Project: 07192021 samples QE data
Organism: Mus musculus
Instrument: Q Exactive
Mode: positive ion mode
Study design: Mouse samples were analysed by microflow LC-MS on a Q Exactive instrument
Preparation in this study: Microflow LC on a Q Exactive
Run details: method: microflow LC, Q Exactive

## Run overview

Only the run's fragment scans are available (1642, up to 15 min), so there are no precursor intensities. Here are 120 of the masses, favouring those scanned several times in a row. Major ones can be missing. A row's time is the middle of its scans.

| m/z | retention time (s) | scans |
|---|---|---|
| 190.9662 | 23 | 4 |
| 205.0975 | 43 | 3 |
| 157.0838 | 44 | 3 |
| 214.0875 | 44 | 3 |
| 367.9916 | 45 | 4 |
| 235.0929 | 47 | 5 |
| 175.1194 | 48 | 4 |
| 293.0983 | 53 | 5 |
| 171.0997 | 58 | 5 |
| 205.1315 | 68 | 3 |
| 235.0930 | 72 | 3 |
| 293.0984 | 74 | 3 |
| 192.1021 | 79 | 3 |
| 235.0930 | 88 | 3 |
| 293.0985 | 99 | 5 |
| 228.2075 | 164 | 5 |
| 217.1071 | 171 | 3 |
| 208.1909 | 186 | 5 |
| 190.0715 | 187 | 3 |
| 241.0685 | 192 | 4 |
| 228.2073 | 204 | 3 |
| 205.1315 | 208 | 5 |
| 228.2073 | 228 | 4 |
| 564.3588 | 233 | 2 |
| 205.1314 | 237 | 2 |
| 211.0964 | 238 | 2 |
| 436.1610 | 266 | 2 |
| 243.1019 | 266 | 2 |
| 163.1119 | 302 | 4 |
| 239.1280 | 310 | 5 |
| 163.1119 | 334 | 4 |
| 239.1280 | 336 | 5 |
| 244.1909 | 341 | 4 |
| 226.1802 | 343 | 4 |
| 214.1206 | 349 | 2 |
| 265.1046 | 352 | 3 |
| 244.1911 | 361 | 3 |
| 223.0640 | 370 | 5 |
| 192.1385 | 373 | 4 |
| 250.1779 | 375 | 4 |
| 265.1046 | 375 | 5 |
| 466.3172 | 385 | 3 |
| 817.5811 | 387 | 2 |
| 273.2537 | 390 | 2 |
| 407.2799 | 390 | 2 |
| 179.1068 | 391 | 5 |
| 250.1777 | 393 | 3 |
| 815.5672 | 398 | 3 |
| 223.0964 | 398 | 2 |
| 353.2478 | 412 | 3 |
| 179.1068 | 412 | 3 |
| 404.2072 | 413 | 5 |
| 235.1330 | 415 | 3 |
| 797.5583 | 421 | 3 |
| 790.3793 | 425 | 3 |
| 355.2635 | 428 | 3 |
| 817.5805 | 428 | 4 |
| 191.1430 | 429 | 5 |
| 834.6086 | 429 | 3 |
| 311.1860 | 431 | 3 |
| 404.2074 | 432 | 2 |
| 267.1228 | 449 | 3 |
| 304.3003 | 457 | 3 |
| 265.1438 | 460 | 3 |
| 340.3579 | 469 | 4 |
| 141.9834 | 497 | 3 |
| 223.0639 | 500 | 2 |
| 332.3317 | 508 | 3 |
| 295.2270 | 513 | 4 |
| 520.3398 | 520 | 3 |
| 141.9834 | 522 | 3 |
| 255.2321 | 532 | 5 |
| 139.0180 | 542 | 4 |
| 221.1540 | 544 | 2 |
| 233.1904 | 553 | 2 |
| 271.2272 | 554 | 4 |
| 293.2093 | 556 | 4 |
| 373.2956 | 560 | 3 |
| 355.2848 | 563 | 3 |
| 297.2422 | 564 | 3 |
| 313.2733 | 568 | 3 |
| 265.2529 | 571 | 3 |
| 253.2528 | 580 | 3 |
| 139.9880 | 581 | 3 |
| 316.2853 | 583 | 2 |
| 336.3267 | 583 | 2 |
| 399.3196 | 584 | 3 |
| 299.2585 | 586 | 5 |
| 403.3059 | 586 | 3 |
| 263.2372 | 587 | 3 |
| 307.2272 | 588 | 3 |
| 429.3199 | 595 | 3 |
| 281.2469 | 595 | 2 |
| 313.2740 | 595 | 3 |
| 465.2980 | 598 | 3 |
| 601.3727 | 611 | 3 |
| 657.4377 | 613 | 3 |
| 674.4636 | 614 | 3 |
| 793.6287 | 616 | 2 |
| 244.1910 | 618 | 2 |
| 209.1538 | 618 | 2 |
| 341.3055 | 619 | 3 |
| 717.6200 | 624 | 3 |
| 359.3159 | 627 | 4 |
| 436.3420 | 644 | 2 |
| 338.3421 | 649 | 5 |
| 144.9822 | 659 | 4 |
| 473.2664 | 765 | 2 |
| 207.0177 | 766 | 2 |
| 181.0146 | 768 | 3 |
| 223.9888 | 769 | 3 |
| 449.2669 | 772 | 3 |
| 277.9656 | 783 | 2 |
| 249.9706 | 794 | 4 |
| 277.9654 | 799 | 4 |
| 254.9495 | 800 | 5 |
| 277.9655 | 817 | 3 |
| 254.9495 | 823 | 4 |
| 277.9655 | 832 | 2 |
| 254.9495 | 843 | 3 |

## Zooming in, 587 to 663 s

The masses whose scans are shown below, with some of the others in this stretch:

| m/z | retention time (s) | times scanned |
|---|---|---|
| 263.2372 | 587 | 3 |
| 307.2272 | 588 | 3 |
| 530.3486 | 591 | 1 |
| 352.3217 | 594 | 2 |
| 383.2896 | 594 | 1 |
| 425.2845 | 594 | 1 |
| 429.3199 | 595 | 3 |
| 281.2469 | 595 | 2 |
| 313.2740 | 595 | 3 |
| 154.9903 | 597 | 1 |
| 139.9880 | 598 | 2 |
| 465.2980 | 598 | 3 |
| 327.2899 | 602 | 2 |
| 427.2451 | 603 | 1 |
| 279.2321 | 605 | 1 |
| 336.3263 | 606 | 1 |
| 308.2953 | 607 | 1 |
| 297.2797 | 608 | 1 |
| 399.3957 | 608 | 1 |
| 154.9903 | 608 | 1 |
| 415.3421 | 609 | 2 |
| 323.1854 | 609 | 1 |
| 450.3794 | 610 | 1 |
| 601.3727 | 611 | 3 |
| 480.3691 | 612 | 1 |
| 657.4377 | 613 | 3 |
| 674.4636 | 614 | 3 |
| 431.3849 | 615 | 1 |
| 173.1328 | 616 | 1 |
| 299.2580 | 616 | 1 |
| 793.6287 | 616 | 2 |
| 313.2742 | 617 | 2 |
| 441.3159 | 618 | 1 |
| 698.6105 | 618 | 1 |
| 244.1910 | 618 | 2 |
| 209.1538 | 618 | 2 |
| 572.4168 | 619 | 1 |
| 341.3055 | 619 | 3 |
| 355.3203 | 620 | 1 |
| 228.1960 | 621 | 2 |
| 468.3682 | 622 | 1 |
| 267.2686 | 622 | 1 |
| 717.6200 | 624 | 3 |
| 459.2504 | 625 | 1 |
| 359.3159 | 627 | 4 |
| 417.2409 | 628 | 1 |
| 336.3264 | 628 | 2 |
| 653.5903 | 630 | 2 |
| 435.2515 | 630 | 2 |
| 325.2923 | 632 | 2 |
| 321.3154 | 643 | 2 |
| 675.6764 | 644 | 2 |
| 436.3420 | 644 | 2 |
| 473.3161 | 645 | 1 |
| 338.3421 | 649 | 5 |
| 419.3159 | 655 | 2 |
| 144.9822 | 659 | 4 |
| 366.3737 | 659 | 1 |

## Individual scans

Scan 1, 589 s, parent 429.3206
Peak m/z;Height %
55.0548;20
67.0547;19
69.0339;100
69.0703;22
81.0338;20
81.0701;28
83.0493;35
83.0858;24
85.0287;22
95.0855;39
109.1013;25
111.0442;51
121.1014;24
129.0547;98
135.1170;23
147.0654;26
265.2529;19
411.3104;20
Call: Tentatively Sorbitan monooleate, CCCCCCCCC=CCCCCCCCC(=O)OCC(O)C1OCC(O)C1O or a related isomer (C24H44O6, [M+H]+). Confidence 0.65.
Annotated peaks: m/z 411.3104 C24H43O5+ loss of H2O; m/z 265.2529 C18H33O+; m/z 147.0654 C6H11O4+; m/z 135.1170 C10H15+; m/z 129.0547 C6H9O3+; m/z 121.1014 C9H13+; m/z 111.0442 C6H7O2+; m/z 109.1013 C8H13+; m/z 95.0855 C7H11+; m/z 85.0287 C4H5O2+; m/z 83.0858 C6H11+; m/z 83.0493 C5H7O+; m/z 81.0701 C6H9+; m/z 81.0338 C5H5O+; m/z 69.0703 C5H9+; m/z 69.0339 C4H5O+; m/z 67.0547 C5H7+; m/z 55.0548 C4H7+

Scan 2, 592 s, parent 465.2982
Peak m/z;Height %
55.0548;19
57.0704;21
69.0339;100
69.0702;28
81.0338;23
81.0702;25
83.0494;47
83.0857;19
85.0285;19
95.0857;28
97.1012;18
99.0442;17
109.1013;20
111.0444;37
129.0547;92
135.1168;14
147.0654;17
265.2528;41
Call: Tentative formulas, best first: C23H46O7P+ 0.86; C28H42NaO4+ 0.11. If right, neutral C23H45O7P, [M+H]+. Assuming C23H46O7P+: fragment formulas: 265.2528 C18H33O+, 147.0654 C6H11O4+, 135.1168 C10H15+, 129.0547 C6H9O3+, 111.0444 C6H7O2+, 109.1013 C8H13+, 99.0442 C5H7O2+, 97.1012 C7H13+, 95.0857 C7H11+, 85.0285 C4H5O2+, 83.0857 C6H11+, 83.0494 C5H7O+, 81.0702 C6H9+, 81.0338 C5H5O+, 69.0702 C5H9+, 69.0339 C4H5O+, 57.0704 C4H9+, 55.0548 C4H7+.

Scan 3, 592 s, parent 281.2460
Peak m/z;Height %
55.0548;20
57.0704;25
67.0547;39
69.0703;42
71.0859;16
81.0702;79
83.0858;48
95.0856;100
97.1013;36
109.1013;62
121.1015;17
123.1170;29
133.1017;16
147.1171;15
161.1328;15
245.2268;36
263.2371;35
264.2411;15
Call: Small ions: 123.1170 C9H15+, 121.1015 C9H13+, 109.1013 C8H13+, 97.1013 C7H13+, 95.0856 C7H11+, 83.0858 C6H11+, 81.0702 C6H9+, 71.0859 C5H11+, 69.0703 C5H9+, 67.0547 C5H7+, 57.0704 C4H9+, 55.0548 C4H7+.

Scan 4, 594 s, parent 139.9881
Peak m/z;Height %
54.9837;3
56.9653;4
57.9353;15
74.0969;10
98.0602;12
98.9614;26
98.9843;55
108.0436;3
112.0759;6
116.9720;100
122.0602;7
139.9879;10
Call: Likely inorganic or metal-containing ion. Confidence 0.80.

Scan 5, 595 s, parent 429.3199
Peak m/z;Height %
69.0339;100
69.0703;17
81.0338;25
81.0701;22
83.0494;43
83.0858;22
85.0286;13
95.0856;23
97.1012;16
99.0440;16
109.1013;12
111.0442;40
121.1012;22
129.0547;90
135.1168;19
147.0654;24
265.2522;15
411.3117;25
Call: Tentatively Sorbitan monooleate, CCCCCCCCC=CCCCCCCCC(=O)OCC(O)C1OCC(O)C1O or a related isomer (C24H44O6, [M+H]+). Confidence 0.65. Likely class: Fatty Acyls.
Annotated peaks: m/z 411.3117 C24H43O5+ loss of H2O; m/z 265.2522 C18H33O+; m/z 147.0654 C6H11O4+; m/z 135.1168 C10H15+; m/z 129.0547 C6H9O3+; m/z 121.1012 C9H13+; m/z 111.0442 C6H7O2+; m/z 109.1013 C8H13+; m/z 99.0440 C5H7O2+; m/z 97.1012 C7H13+; m/z 95.0856 C7H11+; m/z 85.0286 C4H5O2+; m/z 83.0858 C6H11+; m/z 83.0494 C5H7O+; m/z 81.0701 C6H9+; m/z 81.0338 C5H5O+; m/z 69.0703 C5H9+; m/z 69.0339 C4H5O+

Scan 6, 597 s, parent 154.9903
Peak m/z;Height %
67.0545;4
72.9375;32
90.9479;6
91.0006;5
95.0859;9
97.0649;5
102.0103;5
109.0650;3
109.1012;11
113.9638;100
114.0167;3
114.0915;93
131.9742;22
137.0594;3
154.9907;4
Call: Reads as iron adduct ion (FeC4H7N2O+). Confidence 0.96.

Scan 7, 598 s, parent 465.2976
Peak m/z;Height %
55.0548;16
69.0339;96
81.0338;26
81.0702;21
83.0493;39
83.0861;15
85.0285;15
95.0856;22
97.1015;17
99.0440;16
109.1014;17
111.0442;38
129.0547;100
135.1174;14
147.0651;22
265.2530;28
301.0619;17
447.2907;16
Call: Tentative formulas, best first: C23H46O7P+ 0.80; C25H41N2O6+ 0.10. If right, neutral C23H45O7P, [M+H]+. Assuming C23H46O7P+: assigned ions: 265.2530 C18H33O+, 147.0651 C6H11O4+, 135.1174 C10H15+, 129.0547 C6H9O3+, 111.0442 C6H7O2+, 109.1014 C8H13+, 99.0440 C5H7O2+, 97.1015 C7H13+, 95.0856 C7H11+, 85.0285 C4H5O2+, 83.0861 C6H11+, 83.0493 C5H7O+, 81.0702 C6H9+, 81.0338 C5H5O+, 69.0339 C4H5O+, 55.0548 C4H7+.

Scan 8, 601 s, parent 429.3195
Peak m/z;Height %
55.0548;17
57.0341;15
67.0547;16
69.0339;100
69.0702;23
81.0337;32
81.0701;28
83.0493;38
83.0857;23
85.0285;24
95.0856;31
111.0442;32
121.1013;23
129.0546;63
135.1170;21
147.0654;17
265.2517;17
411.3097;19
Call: Tentatively Sorbitan monooleate, CCCCCCCCC=CCCCCCCCC(=O)OCC(O)C1OCC(O)C1O or a related isomer (C24H44O6, [M+H]+). Confidence 0.65. Likely class: Fatty Acyls.
Annotated peaks: m/z 411.3097 C24H43O5+ loss of H2O; m/z 147.0654 C6H11O4+; m/z 135.1170 C10H15+; m/z 129.0546 C6H9O3+; m/z 121.1013 C9H13+; m/z 111.0442 C6H7O2+; m/z 95.0856 C7H11+; m/z 85.0285 C4H5O2+; m/z 83.0857 C6H11+; m/z 83.0493 C5H7O+; m/z 81.0701 C6H9+; m/z 81.0337 C5H5O+; m/z 69.0702 C5H9+; m/z 69.0339 C4H5O+; m/z 67.0547 C5H7+; m/z 57.0341 C3H5O+; m/z 55.0548 C4H7+

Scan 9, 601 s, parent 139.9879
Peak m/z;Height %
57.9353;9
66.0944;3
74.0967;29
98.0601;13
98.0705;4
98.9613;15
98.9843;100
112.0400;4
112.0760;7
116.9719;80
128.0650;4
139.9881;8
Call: Likely inorganic or metal-containing ion. Confidence 0.80.

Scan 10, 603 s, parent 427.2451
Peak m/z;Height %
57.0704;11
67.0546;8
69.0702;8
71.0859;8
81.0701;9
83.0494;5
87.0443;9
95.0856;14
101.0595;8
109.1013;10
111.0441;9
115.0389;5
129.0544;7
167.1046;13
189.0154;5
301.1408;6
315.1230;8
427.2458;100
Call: Best ion formula, uncertain: C24H36NaO5+. This scan alone may not settle the call. Confidence 0.68.
Annotated peaks: m/z 427.2458 C24H36NaO5+ precursor; m/z 301.1408 C16H22NaO4+; m/z 189.0154 C8H6NaO4+; m/z 167.1046 C8H16NaO2+; m/z 129.0544 C6H9O3+; m/z 115.0389 C5H7O3+; m/z 111.0441 C6H7O2+; m/z 109.1013 C8H13+; m/z 101.0595 C5H9O2+; m/z 95.0856 C7H11+; m/z 87.0443 C4H7O2+; m/z 83.0494 C5H7O+; m/z 81.0701 C6H9+; m/z 71.0859 C5H11+; m/z 69.0702 C5H9+; m/z 67.0546 C5H7+; m/z 57.0704 C4H9+

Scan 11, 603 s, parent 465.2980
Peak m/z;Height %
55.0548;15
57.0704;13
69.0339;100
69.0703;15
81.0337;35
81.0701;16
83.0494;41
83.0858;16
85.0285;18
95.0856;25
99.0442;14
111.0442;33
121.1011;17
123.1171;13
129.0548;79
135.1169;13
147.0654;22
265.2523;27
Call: Tentative formulas, best first: C23H46O7P+ 0.76; C25H41N2O6+ 0.12; C28H42NaO4+ 0.11. If right, neutral C23H45O7P, [M+H]+. Assuming C23H46O7P+: fragments: 265.2523 C18H33O+, 147.0654 C6H11O4+, 135.1169 C10H15+, 129.0548 C6H9O3+, 123.1171 C9H15+, 121.1011 C9H13+, 111.0442 C6H7O2+, 99.0442 C5H7O2+, 95.0856 C7H11+, 85.0285 C4H5O2+, 83.0858 C6H11+, 83.0494 C5H7O+, 81.0701 C6H9+, 81.0337 C5H5O+, 69.0703 C5H9+, 69.0339 C4H5O+, 57.0704 C4H9+, 55.0548 C4H7+.

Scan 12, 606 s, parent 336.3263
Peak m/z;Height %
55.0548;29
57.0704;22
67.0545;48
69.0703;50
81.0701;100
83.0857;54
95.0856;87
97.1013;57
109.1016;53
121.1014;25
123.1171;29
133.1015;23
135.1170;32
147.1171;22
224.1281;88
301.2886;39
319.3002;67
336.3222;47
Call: Tentatively the lipid FA 22:2 amide (C22H41NO, [M+H]+). Confidence 0.60.
Annotated peaks: m/z 319.3002 C22H39O+ loss of NH3; m/z 301.2886 C22H37+ loss of H2O + NH3; m/z 147.1171 C11H15+; m/z 135.1170 C10H15+; m/z 133.1015 C10H13+; m/z 123.1171 C9H15+; m/z 121.1014 C9H13+; m/z 109.1016 C8H13+; m/z 97.1013 C7H13+; m/z 95.0856 C7H11+; m/z 83.0857 C6H11+; m/z 81.0701 C6H9+; m/z 69.0703 C5H9+; m/z 67.0545 C5H7+; m/z 57.0704 C4H9+; m/z 55.0548 C4H7+

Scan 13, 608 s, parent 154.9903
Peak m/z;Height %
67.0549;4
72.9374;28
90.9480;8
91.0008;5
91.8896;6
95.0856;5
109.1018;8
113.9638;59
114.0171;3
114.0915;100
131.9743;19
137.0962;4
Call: Reads as iron adduct ion (FeC4H7N2O+). Confidence 0.96.

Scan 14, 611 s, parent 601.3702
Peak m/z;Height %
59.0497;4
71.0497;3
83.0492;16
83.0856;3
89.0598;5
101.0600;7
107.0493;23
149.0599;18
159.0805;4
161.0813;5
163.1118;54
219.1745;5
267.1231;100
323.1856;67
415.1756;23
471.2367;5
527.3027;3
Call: Small ions: 163.1118 C11H15O+, 161.0813 C7H13O4+, 107.0493 C7H7O+, 101.0600 C5H9O2+, 83.0492 C5H7O+.

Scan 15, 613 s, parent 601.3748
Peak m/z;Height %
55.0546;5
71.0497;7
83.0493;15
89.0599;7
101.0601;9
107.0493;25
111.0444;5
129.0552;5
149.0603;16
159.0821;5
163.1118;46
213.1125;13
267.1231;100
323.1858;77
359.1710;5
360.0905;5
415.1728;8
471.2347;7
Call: Best ion formula, uncertain: C35H53O8+. Confidence 0.63.
Annotated peaks: m/z 359.1710 C17H27O8+; m/z 323.1858 C18H27O5+; m/z 267.1231 C14H19O5+; m/z 213.1125 C11H17O4+; m/z 163.1118 C11H15O+; m/z 149.0603 C9H9O2+; m/z 129.0552 C6H9O3+; m/z 111.0444 C6H7O2+; m/z 107.0493 C7H7O+; m/z 101.0601 C5H9O2+; m/z 83.0493 C5H7O+; m/z 71.0497 C4H7O+; m/z 55.0546 C4H7+
Ranked candidates for C35H52O8 [M+H]+: CC(C)(C)c1cc(CCC(=O)OCC(CO)(CO)COC(=O)CCc2cc(C(C)(C)C)c(O)c(C(C)(C)C)c2)ccc1O (in silico), p=0.16; something else, p=0.84

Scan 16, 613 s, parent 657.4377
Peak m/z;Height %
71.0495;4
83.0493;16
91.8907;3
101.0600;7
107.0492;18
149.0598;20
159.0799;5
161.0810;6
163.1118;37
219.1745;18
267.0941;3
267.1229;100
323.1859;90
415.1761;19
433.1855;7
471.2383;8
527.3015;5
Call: Likely CC(C)(C)c1cc(CCC(=O)OCC(CO)(CO)COC(=O)CCc2cc(C(C)(C)C)c(O)c(C(C)(C)C)c2)cc(C(C)(C)C)c1O (C39H60O8, [M+H]+). Confidence 0.71. Likely class: Benzene and substituted derivatives.
Annotated peaks: m/z 527.3015 C31H43O7+; m/z 471.2383 C27H35O7+; m/z 433.1855 C23H29O8+; m/z 415.1761 C23H27O7+; m/z 323.1859 C18H27O5+; m/z 267.1229 C14H19O5+; m/z 219.1745 C15H23O+ (*Cc1cc(C(C)(C)C)c(O)c(C(C)(C)C)c1); m/z 163.1118 C11H15O+; m/z 161.0810 C7H13O4+; m/z 159.0799 C11H11O+; m/z 149.0598 C9H9O2+; m/z 107.0492 C7H7O+ hydroxybenzyl; m/z 101.0600 C5H9O2+; m/z 83.0493 C5H7O+; m/z 71.0495 C4H7O+
Ranked candidates for C39H60O8 [M+H]+: CC(C)(C)c1cc(CCC(=O)OCC(CO)(CO)COC(=O)CCc2cc(C(C)(C)C)c(O)c(C(C)(C)C)c2)cc(C(C)(C)C)c1O, p=0.71; something else, p=0.29

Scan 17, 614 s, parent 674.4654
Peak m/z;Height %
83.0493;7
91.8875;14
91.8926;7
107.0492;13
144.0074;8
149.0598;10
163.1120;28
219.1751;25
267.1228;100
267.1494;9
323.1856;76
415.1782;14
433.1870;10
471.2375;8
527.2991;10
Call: Comes out with scan 16, and the two masses fit one molecule, C39H60O8, as [M+H]+ there and [M+NH4]+ here. Likely CC(C)(C)c1cc(CCC(=O)OCC(CO)(CO)COC(=O)CCc2cc(C(C)(C)C)c(O)c(C(C)(C)C)c2)cc(C(C)(C)C)c1O (C39H60O8, [M+NH4]+). Confidence 0.75. Likely class: Benzene and substituted derivatives.
Annotated peaks: m/z 433.1870 C23H29O8+; m/z 323.1856 C18H27O5+; m/z 267.1228 C14H19O5+; m/z 219.1751 C15H23O+ (*Cc1cc(C(C)(C)C)c(O)c(C(C)(C)C)c1); m/z 163.1120 C11H15O+; m/z 149.0598 C9H9O2+; m/z 107.0492 C7H7O+ hydroxybenzyl; m/z 83.0493 C5H7O+
Ranked candidates for C39H60O8 [M+NH4]+: CC(C)(C)c1cc(CCC(=O)OCC(CO)(CO)COC(=O)CCc2cc(C(C)(C)C)c(O)c(C(C)(C)C)c2)cc(C(C)(C)C)c1O, p=0.75; something else, p=0.25

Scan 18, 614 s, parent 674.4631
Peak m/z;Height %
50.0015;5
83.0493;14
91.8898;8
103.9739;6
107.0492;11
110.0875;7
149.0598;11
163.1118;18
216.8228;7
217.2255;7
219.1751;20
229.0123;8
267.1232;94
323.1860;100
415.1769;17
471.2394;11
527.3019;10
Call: Appears at about the same time as scan 16, and the two masses fit one molecule, C39H60O8, as [M+H]+ there and [M+NH4]+ here. Likely CC(C)(C)c1cc(CCC(=O)OCC(CO)(CO)COC(=O)CCc2cc(C(C)(C)C)c(O)c(C(C)(C)C)c2)cc(C(C)(C)C)c1O (C39H60O8, [M+NH4]+). Confidence 0.75. Likely class: Benzene and substituted derivatives.
Annotated peaks: m/z 323.1860 C18H27O5+; m/z 267.1232 C14H19O5+; m/z 219.1751 C15H23O+ (*Cc1cc(C(C)(C)C)c(O)c(C(C)(C)C)c1); m/z 163.1118 C11H15O+; m/z 149.0598 C9H9O2+; m/z 107.0492 C7H7O+ hydroxybenzyl; m/z 83.0493 C5H7O+
Ranked candidates for C39H60O8 [M+NH4]+: CC(C)(C)c1cc(CCC(=O)OCC(CO)(CO)COC(=O)CCc2cc(C(C)(C)C)c(O)c(C(C)(C)C)c2)cc(C(C)(C)C)c1O, p=0.75; something else, p=0.25

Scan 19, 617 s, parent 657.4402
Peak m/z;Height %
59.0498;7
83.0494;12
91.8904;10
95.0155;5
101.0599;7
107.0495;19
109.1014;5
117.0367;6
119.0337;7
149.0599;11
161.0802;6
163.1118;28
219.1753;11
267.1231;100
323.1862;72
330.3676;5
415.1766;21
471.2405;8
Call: Tentatively CC(C)(C)c1cc(CCC(=O)OCC(CO)(CO)COC(=O)CCc2cc(C(C)(C)C)c(O)c(C(C)(C)C)c2)cc(C(C)(C)C)c1O (C39H60O8, [M+H]+). Confidence 0.69. Likely class: Benzene and substituted derivatives.
Annotated peaks: m/z 415.1766 C23H27O7+; m/z 323.1862 C18H27O5+; m/z 267.1231 C14H19O5+; m/z 219.1753 C15H23O+; m/z 163.1118 C11H15O+; m/z 161.0802 C7H13O4+; m/z 149.0599 C9H9O2+; m/z 119.0337 C4H7O4+; m/z 109.1014 C8H13+; m/z 107.0495 C7H7O+; m/z 101.0599 C5H9O2+; m/z 83.0494 C5H7O+; m/z 59.0498 C3H7O+
Ranked candidates for C39H60O8 [M+H]+: CC(C)(C)c1cc(CCC(=O)OCC(CO)(CO)COC(=O)CCc2cc(C(C)(C)C)c(O)c(C(C)(C)C)c2)cc(C(C)(C)C)c1O, p=0.69; something else, p=0.31

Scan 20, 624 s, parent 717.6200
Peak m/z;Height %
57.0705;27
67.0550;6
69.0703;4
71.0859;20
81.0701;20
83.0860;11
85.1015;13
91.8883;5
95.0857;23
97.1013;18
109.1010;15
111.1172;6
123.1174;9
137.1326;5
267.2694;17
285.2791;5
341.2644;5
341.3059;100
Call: Tentative formulas, best first: C49H81O3+ 0.56. If right, neutral C49H80O3, [M+H]+. Assuming C49H81O3+: fragment formulas: 341.3059 C21H41O3+, 285.2791 C18H37O2+, 267.2694 C18H35O+, 137.1326 C10H17+, 123.1174 C9H15+, 111.1172 C8H15+, 109.1010 C8H13+, 97.1013 C7H13+, 95.0857 C7H11+, 85.1015 C6H13+, 83.0860 C6H11+, 81.0701 C6H9+, 71.0859 C5H11+, 69.0703 C5H9+, 67.0550 C5H7+, 57.0705 C4H9+.

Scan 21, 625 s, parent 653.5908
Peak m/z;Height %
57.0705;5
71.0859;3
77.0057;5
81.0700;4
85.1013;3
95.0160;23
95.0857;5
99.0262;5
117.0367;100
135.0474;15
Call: Tentative formulas, best first: C41H81O3S+ 0.30.

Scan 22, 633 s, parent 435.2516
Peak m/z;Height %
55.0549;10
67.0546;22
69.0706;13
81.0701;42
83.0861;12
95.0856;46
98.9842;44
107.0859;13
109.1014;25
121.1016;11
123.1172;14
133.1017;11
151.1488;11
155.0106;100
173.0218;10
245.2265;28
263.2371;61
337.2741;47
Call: Tentatively the lipid LPA 18:2 (C21H39O7P, [M+H]+). Confidence 0.51.
Annotated peaks: m/z 337.2741 C21H37O3+ loss of H3PO4; m/z 263.2371 C18H31O+; m/z 245.2265 C18H29+; m/z 173.0218 C3H10O6P+; m/z 155.0106 C3H8O5P+; m/z 151.1488 C11H19+; m/z 133.1017 C10H13+; m/z 123.1172 C9H15+; m/z 121.1016 C9H13+; m/z 109.1014 C8H13+; m/z 107.0859 C8H11+; m/z 98.9842 H4O4P+; m/z 95.0856 C7H11+; m/z 83.0861 C6H11+; m/z 81.0701 C6H9+; m/z 69.0706 C5H9+; m/z 67.0546 C5H7+; m/z 55.0549 C4H7+

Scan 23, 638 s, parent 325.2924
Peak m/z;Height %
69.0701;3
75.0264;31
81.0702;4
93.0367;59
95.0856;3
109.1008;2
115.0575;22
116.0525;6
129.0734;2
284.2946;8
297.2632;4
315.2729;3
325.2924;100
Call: Small ions: 95.0856 C7H11+, 81.0702 C6H9+.

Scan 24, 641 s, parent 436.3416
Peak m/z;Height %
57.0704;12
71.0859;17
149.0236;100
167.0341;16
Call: Likely formula C26H42O4 ([M+NH4]+, ion C26H46NO4+). Confidence 0.93. Likely class: Benzene and substituted derivatives.
Annotated peaks: m/z 167.0341 C8H7O4+; m/z 149.0236 C8H5O3+; m/z 71.0859 C5H11+; m/z 57.0704 C4H9+
Ranked candidates for C26H42O4 [M+NH4]+: Dinonyl phthalate, CCCCCCCCCOC(=O)c1ccccc1C(=O)OCCCCCCCCC, p=0.11; Octyl decyl phthalate, CCCCCCCCCCOC(=O)c1ccccc1C(=O)OCCCCCCCC, p=0.05; 1-O-heptyl 2-O-undecyl benzene-1,2-dicarboxylate, CCCCCCCCCCCOC(=O)c1ccccc1C(=O)OCCCCCCC, p=0.04; bis(2-ethylheptyl) benzene-1,2-dicarboxylate, CCCCCC(CC)COC(=O)c1ccccc1C(=O)OCC(CC)CCCCC, p=0.03; something else, p=0.77

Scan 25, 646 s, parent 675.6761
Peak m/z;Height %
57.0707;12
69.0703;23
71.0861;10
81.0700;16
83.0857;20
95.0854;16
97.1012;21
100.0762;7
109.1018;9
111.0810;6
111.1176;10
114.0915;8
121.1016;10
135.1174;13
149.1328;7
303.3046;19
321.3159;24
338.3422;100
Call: Best ion formula, uncertain: C44H87N2O2+. Confidence 0.80.
Annotated peaks: m/z 338.3422 C22H44NO+; m/z 321.3159 C22H41O+; m/z 303.3046 C22H39+; m/z 149.1328 C11H17+; m/z 135.1174 C10H15+; m/z 121.1016 C9H13+; m/z 114.0915 C6H12NO+; m/z 111.1176 C8H15+; m/z 111.0810 C7H11O+; m/z 109.1018 C8H13+; m/z 100.0762 C5H10NO+; m/z 97.1012 C7H13+; m/z 95.0854 C7H11+; m/z 83.0857 C6H11+; m/z 81.0700 C6H9+; m/z 71.0861 C5H11+; m/z 69.0703 C5H9+; m/z 57.0707 C4H9+

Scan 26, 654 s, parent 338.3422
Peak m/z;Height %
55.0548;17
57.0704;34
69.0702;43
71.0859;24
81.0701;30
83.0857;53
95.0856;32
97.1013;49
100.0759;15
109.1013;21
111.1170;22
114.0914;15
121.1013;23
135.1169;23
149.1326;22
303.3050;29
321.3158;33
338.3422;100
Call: Likely formula C22H43NO ([M+H]+, ion C22H44NO+). Confidence 0.95.
Annotated peaks: m/z 338.3422 C22H44NO+ precursor; m/z 321.3158 C22H41O+ loss of NH3; m/z 303.3050 C22H39+ loss of H2O + NH3; m/z 149.1326 C11H17+; m/z 135.1169 C10H15+; m/z 121.1013 C9H13+; m/z 114.0914 C6H12NO+; m/z 111.1170 C8H15+; m/z 109.1013 C8H13+; m/z 100.0759 C5H10NO+; m/z 97.1013 C7H13+; m/z 95.0856 C7H11+; m/z 83.0857 C6H11+; m/z 81.0701 C6H9+; m/z 71.0859 C5H11+; m/z 69.0702 C5H9+; m/z 57.0704 C4H9+; m/z 55.0548 C4H7+

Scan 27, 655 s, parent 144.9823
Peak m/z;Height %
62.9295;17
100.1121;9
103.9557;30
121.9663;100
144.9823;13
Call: Likely inorganic or metal-containing ion. Confidence 0.80.

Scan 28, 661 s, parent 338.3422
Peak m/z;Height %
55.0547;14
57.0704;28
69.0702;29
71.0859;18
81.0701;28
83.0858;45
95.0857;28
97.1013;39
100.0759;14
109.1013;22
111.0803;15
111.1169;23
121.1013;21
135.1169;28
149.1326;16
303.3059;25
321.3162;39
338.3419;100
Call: Likely formula C22H43NO ([M+H]+, ion C22H44NO+). Confidence 0.95. Likely class: Fatty Acyls.
Annotated peaks: m/z 338.3419 C22H44NO+ precursor; m/z 321.3162 C22H41O+ loss of NH3; m/z 303.3059 C22H39+ loss of H2O + NH3; m/z 149.1326 C11H17+; m/z 135.1169 C10H15+; m/z 121.1013 C9H13+; m/z 111.1169 C8H15+; m/z 111.0803 C7H11O+; m/z 109.1013 C8H13+; m/z 100.0759 C5H10NO+; m/z 97.1013 C7H13+; m/z 95.0857 C7H11+; m/z 83.0858 C6H11+; m/z 81.0701 C6H9+; m/z 71.0859 C5H11+; m/z 69.0702 C5H9+; m/z 57.0704 C4H9+; m/z 55.0547 C4H7+

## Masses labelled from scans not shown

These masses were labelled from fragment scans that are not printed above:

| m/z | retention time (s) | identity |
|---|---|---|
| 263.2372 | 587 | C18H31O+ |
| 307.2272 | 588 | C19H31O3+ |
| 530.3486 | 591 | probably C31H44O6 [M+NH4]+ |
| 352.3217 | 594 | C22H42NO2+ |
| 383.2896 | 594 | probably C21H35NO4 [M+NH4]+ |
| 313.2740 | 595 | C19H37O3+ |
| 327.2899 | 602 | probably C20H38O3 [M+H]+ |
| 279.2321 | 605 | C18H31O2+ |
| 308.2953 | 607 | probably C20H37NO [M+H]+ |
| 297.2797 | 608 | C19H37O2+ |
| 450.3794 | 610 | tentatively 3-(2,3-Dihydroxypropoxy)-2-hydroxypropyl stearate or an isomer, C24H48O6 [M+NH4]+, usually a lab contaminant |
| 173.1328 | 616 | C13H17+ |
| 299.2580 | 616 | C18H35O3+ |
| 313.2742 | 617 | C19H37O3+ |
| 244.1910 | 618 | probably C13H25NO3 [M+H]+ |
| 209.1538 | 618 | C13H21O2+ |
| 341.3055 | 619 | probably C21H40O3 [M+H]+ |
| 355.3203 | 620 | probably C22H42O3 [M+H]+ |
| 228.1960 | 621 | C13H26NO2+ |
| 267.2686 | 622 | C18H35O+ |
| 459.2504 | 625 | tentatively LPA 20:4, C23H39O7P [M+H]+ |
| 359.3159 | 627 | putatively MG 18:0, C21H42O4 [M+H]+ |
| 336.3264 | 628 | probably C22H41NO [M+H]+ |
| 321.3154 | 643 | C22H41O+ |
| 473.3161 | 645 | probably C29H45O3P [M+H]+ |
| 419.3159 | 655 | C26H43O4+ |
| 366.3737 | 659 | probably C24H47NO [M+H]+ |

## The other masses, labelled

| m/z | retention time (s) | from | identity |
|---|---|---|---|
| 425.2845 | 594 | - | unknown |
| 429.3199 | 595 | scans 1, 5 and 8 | tentatively Sorbitan monooleate or an isomer, C24H44O6 [M+H]+, usually a lab contaminant |
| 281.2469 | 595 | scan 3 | unknown |
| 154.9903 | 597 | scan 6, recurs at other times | probably an iron adduct ion (perhaps background, or a peak's tail) |
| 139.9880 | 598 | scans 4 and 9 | probably an inorganic or metal-containing ion |
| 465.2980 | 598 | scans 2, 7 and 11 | unknown |
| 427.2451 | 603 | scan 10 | tentatively C24H36NaO5+ |
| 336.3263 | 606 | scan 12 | tentatively FA 22:2 amide, C22H41NO [M+H]+, usually a lab contaminant |
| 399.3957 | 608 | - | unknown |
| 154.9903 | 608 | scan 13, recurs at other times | probably an iron adduct ion (perhaps background, or a peak's tail) |
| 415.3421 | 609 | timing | probably [M+H-H2O]+ of the molecule that gives 450.3794 (C24H48O6), usually a lab contaminant |
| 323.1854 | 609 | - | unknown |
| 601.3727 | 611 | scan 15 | tentatively C35H53O8+ |
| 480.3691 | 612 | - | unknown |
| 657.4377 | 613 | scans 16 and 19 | likely CC(C)(C)c1cc(CCC(=O)OCC(CO)(CO)COC(=O)CCc2cc(C(C)(C)C)c(O)c(C(C)(C)C)c2)cc(C(C)(C)C)c1O, C39H60O8 [M+H]+, usually a lab contaminant |
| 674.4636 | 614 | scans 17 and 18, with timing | probably [M+NH4]+ of the molecule that gives 657.4377 (C39H60O8), usually a lab contaminant |
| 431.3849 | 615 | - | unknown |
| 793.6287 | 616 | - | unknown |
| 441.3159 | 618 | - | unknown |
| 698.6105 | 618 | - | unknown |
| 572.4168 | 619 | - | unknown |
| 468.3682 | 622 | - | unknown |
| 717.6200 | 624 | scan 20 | unknown |
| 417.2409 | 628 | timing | probably [M+H-H2O]+ of the molecule that gives 435.2515 (tentatively LPA 18:2) |
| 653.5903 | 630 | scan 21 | unknown |
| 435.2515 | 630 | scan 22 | tentatively LPA 18:2, C21H39O7P [M+H]+ |
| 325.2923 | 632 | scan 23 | unknown |
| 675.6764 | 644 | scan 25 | tentatively C44H87N2O2+ |
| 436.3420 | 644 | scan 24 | probably C26H42O4 [M+NH4]+ |
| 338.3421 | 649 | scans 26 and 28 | probably C22H43NO [M+H]+ |
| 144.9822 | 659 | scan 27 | probably an inorganic or metal-containing ion |

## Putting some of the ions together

- At 610 s, 2 masses probably come from one molecule, tentatively 3-(2,3-Dihydroxypropoxy)-2-hydroxypropyl stearate or an isomer (C24H48O6), usually a lab contaminant: 450.3794 [M+NH4]+ and 415.3421 [M+H-H2O]+.
- At 613 s, 2 masses probably come from one molecule, likely CC(C)(C)c1cc(CCC(=O)OCC(CO)(CO)COC(=O)CCc2cc(C(C)(C)C)c(O)c(C(C)(C)C)c2)cc(C(C)(C)C)c1O (C39H60O8), usually a lab contaminant: 657.4377 [M+H]+ and 674.4636 [M+NH4]+.
- At 630 s, 2 masses probably come from one molecule, tentatively LPA 18:2 (C21H39O7P): 435.2515 [M+H]+ and 417.2409 [M+H-H2O]+.